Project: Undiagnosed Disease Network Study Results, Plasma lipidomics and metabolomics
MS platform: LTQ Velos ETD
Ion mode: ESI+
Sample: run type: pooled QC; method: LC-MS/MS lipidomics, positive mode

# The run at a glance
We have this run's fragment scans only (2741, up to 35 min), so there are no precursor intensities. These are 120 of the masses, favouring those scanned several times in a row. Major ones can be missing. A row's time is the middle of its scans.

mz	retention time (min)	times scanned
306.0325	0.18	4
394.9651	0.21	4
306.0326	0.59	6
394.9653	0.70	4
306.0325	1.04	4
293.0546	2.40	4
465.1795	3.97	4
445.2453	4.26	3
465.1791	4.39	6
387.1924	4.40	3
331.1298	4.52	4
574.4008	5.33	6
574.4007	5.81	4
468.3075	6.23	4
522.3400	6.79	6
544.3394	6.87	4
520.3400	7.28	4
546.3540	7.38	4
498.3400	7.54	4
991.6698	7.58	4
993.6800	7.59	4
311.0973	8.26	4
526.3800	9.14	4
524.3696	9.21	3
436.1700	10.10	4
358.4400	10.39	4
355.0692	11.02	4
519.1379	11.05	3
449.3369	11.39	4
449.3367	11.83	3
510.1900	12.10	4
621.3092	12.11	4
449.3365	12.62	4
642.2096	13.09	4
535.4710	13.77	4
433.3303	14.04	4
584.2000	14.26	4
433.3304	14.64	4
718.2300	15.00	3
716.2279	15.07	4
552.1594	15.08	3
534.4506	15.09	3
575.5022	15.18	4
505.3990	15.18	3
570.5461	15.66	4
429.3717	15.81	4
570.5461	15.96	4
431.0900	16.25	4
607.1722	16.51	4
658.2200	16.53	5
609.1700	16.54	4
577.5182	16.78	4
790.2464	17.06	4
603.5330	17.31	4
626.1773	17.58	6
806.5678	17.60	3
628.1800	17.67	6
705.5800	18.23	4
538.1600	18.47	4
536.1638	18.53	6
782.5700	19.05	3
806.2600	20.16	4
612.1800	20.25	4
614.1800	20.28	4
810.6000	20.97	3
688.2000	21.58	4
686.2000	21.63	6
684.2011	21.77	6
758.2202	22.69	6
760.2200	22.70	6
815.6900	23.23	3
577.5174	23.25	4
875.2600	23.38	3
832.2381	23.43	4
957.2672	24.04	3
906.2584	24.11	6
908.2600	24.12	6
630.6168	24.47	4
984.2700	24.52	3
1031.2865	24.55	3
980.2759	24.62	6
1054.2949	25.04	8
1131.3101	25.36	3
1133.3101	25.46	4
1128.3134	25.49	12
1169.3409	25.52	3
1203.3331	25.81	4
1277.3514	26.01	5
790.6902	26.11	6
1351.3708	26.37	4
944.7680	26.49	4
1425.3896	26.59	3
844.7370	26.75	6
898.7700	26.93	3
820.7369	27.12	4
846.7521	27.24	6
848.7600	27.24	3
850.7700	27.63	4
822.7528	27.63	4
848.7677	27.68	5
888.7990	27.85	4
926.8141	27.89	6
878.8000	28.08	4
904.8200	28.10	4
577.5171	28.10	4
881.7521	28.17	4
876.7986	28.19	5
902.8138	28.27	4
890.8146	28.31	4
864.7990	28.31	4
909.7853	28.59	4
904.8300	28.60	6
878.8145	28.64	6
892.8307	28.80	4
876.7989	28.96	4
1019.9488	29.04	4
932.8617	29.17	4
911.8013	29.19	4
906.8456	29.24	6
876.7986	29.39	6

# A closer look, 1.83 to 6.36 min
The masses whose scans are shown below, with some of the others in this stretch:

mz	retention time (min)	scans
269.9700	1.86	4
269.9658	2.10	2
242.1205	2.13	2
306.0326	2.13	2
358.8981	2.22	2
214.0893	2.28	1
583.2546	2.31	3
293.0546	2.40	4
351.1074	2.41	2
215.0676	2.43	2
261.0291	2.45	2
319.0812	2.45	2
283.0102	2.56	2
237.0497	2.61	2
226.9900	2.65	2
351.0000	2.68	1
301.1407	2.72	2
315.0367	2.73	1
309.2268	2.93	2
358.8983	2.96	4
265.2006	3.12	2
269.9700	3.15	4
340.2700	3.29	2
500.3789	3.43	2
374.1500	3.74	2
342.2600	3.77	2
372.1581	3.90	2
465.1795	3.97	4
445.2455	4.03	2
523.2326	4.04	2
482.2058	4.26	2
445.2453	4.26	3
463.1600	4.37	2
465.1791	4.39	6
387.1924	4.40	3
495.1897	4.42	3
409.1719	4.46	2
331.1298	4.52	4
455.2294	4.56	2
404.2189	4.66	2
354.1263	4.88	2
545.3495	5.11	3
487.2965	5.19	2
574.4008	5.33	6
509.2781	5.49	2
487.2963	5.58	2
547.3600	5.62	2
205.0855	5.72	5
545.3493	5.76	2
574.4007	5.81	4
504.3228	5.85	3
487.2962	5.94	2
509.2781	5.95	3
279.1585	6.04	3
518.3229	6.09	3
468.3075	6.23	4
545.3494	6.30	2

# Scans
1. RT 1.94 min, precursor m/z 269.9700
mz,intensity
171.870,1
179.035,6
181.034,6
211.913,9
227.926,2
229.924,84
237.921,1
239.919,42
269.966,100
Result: Reads as inorganic or metal-containing ion. (p = 0.80)

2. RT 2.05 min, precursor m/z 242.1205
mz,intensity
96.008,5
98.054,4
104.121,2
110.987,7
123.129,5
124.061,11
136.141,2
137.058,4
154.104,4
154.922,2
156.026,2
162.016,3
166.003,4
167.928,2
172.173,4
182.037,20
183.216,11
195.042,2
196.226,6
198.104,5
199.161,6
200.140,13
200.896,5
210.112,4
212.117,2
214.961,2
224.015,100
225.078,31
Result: Best ion formula, uncertain: C12H20NO2S+. A better scan would help confirm this. Much of the strong signal is not assigned to this ion.

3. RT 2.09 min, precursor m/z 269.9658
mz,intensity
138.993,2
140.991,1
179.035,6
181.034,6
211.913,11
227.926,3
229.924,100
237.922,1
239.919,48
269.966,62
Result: Reads as inorganic or metal-containing ion. (p = 0.80)

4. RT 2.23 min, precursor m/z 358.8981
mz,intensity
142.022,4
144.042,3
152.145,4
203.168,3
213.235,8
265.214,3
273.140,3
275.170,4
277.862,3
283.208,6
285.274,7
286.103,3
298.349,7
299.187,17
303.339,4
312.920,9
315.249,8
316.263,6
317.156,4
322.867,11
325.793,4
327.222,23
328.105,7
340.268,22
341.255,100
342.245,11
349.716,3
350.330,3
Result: Reads as inorganic or metal-containing ion. A better scan would help confirm this. (p = 0.78)

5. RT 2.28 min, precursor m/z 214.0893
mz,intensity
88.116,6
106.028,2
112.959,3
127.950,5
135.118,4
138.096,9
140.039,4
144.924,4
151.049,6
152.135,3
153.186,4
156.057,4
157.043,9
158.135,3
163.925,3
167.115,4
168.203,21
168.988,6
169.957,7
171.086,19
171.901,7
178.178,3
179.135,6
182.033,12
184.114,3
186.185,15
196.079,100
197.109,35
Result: Ion C10H16NO2S+, likely [M+H]+ of C10H15NO2S; structure open. Much of the strong signal is not assigned to this ion.

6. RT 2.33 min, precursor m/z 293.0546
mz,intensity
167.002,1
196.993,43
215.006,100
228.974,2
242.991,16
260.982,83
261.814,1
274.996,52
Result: Reads as inorganic or metal-containing ion. A better scan would help confirm this. (p = 0.78)

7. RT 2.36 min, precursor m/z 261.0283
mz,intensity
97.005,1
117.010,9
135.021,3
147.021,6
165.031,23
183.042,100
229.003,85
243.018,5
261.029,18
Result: Reads as metal adduct ion. (p = 0.72)

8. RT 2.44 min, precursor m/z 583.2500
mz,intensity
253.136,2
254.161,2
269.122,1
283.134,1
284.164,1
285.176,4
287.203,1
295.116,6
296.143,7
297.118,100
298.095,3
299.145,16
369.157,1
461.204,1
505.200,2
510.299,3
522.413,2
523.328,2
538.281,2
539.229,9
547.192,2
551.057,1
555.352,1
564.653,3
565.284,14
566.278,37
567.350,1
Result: Best ion formula, uncertain: C30H40NaO10+. A better scan would help confirm this. (p = 0.79).
Peaks: m/z 295.116 C15H19O6+; m/z 297.118 C11H21O9+; m/z 299.145 C13H24NaO6+

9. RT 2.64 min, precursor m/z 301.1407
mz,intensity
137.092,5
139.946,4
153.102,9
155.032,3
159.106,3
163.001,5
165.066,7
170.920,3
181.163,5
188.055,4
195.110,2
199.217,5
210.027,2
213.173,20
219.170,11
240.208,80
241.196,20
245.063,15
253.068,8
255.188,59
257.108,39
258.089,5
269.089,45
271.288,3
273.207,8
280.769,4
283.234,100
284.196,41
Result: Best ion formula, uncertain: C16H22NaO4+. Another ion of the same compound would help confirm this. Much of the strong signal is not assigned to this ion.

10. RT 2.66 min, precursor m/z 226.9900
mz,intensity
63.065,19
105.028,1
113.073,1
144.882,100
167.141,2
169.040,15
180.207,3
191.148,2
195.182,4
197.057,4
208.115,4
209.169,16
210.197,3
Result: Reads as inorganic or metal-containing ion. A better scan would help confirm this. (p = 0.78)

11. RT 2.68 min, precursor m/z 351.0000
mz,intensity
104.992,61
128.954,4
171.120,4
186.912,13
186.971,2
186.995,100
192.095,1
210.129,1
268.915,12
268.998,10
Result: Reads as salt cluster ion (C8H12O8Na5+). (p = 0.97)

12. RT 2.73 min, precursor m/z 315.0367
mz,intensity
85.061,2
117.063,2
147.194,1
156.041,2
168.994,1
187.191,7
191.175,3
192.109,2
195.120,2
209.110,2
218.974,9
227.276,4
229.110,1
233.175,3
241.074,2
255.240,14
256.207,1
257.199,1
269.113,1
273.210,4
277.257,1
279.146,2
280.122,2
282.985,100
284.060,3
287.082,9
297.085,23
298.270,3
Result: Reads as inorganic or metal-containing ion. (p = 0.80)

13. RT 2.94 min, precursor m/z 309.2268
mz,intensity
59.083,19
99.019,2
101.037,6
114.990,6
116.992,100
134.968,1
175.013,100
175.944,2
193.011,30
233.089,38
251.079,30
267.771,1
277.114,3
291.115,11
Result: The ion is C15H33O6+. A better scan would help confirm this. Much of the strong signal is not assigned to this ion.

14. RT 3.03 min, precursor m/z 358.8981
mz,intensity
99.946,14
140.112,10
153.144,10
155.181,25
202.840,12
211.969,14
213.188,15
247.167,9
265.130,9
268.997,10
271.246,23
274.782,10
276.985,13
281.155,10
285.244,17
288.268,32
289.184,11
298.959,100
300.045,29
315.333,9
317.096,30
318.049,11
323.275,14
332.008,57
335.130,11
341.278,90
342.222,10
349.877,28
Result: Reads as inorganic or metal-containing ion. A better scan would help confirm this. (p = 0.78)

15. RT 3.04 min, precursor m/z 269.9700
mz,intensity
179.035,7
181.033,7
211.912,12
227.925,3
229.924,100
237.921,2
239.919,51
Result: Reads as inorganic or metal-containing ion. (p = 0.80)

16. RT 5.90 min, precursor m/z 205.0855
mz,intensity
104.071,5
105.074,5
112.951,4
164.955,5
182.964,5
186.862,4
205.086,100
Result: Best ion formula, uncertain: C12H13O3+. A better scan would help confirm this.

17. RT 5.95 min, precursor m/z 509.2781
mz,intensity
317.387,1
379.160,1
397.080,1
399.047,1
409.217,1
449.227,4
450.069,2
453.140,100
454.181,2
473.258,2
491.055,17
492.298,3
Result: The ion is C29H43NaO4P+. Another ion of the same compound would help confirm this. Much of the strong signal is not assigned to this ion.

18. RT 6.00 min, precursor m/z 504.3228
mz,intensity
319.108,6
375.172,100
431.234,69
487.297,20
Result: Best ion formula, uncertain: C29H47NO4P+. (p = 0.59).
Ranked candidates for C29H43O4P [M+NH4]+: CC(C)(C)c1cc2c(c(C(C)(C)C)c1)OP(=O)(O)Oc1c(cc(C(C)(C)C)cc1C(C)(C)C)C2, p=0.47; not listed, p=0.53
Peaks: m/z 319.108 C17H20O4P+; m/z 375.172 C21H28O4P+; m/z 431.234 C25H36O4P+; m/z 487.297 C29H44O4P+

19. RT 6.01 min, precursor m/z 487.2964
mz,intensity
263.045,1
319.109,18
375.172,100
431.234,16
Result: Tentatively CC(C)(C)c1cc2c(c(C(C)(C)C)c1)OP(=O)(O)Oc1c(cc(C(C)(C)C)cc1C(C)(C)C)C2 (C29H43O4P, [M+H]+). (p = 0.54). Class: Organic phosphoric acids and derivatives.
Ranked candidates for C29H43O4P [M+H]+: CC(C)(C)c1cc2c(c(C(C)(C)C)c1)OP(=O)(O)Oc1c(cc(C(C)(C)C)cc1C(C)(C)C)C2, p=0.54; CC(C)(C)c1ccc2c(C(C)(C)C)c1Cc1c(C(C)(C)C)ccc(c1C(C)(C)C)OP(=O)(O)O2, p=0.04; COP1(=O)Oc2c(cc(C(C)(C)C)cc2C(C)(C)C)-c2cc(C(C)(C)C)cc(C(C)(C)C)c2O1, p=0.04; CC(C)(C)c1cc2c(c(C(C)(C)C)c1)Cc1c(cc(C(C)(C)C)cc1C(C)(C)C)OP(=O)(O)O2, p=0.04; not listed, p=0.34
Peaks: m/z 319.109 C17H20O4P+; m/z 375.172 C21H28O4P+; m/z 431.234 C25H36O4P+

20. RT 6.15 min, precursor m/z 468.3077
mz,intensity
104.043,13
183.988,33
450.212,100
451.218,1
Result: The ion is C22H47NO7P+. A better scan would help confirm this. Much of the strong signal is not assigned to this ion.

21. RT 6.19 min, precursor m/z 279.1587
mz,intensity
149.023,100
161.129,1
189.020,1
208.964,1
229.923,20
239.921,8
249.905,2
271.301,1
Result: Ion C16H23O4+, likely [M+H]+ of C16H22O4; structure open. (p = 0.92). Class: Benzene and substituted derivatives.
Peaks: m/z 149.023 C8H5O3+

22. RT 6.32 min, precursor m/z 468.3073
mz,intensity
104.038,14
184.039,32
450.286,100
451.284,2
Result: Best ion formula, uncertain: C22H47NO7P+. Much of the strong signal is not assigned to this ion.

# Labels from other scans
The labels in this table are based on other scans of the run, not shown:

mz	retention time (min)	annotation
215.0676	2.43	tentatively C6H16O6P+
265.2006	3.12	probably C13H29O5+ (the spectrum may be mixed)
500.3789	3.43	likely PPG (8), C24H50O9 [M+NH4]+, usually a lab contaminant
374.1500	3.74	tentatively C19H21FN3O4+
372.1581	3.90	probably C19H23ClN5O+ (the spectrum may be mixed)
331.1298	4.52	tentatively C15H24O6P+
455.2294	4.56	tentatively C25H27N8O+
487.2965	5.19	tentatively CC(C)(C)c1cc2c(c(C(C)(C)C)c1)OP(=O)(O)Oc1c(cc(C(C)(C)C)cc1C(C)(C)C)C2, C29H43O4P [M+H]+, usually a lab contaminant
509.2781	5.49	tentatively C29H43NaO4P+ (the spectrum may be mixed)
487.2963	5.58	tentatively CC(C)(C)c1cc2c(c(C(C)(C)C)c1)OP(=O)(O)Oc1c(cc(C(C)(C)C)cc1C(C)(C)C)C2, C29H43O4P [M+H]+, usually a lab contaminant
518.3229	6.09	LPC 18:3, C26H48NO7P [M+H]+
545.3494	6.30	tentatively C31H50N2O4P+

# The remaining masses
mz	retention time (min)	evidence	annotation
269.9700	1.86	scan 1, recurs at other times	probably an inorganic or metal-containing ion (perhaps background, or a peak's tail)
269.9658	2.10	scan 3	probably an inorganic or metal-containing ion
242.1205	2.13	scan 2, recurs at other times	tentatively C12H20NO2S+ (the spectrum may be mixed) (perhaps background, or a peak's tail)
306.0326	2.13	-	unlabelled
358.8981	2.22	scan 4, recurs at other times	probably an inorganic or metal-containing ion (perhaps background, or a peak's tail)
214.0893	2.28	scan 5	probably C10H15NO2S [M+H]+ (the spectrum may be mixed)
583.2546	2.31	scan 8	tentatively C30H40NaO10+
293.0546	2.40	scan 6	probably an inorganic or metal-containing ion
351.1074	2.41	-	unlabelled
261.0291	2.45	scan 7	probably a metal adduct ion
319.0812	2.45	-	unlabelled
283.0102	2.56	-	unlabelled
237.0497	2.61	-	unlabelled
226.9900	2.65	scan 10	probably an inorganic or metal-containing ion
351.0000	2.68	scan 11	probably a salt cluster ion
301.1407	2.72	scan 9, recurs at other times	tentatively C16H22NaO4+ (the spectrum may be mixed) (perhaps background, or a peak's tail)
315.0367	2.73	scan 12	probably an inorganic or metal-containing ion
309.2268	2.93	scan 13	probably C15H33O6+ (the spectrum may be mixed)
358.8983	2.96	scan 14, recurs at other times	probably an inorganic or metal-containing ion (perhaps background, or a peak's tail)
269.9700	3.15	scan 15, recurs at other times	probably an inorganic or metal-containing ion (perhaps background, or a peak's tail)
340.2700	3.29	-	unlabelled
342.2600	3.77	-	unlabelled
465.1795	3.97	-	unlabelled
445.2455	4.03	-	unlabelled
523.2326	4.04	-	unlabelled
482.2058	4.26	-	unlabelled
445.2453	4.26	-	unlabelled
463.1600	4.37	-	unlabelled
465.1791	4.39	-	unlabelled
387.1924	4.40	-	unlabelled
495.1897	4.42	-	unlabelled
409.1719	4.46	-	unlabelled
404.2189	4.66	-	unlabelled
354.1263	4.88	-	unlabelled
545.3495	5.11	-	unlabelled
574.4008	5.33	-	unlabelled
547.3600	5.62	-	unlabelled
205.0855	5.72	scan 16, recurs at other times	tentatively C12H13O3+ (perhaps background, or a peak's tail)
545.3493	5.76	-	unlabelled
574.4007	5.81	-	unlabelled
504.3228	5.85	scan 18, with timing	probably [M+NH4]+ of the molecule that gives 487.2962 (C29H43O4P), usually a lab contaminant
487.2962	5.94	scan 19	tentatively CC(C)(C)c1cc2c(c(C(C)(C)C)c1)OP(=O)(O)Oc1c(cc(C(C)(C)C)cc1C(C)(C)C)C2, C29H43O4P [M+H]+, usually a lab contaminant
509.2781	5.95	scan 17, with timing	probably [M+Na]+ of the molecule that gives 487.2962 (C29H43O4P), usually a lab contaminant
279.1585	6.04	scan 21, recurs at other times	probably C16H22O4 [M+H]+ (perhaps background, or a peak's tail)
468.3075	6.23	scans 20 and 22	probably C22H47NO7P+ (the spectrum may be mixed)

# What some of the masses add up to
- At 5.94 min, 3 masses probably come from one molecule, tentatively CC(C)(C)c1cc2c(c(C(C)(C)C)c1)OP(=O)(O)Oc1c(cc(C(C)(C)C)cc1C(C)(C)C)C2 (C29H43O4P), usually a lab contaminant: 487.2962 [M+H]+, 509.2781 [M+Na]+ and 504.3228 [M+NH4]+.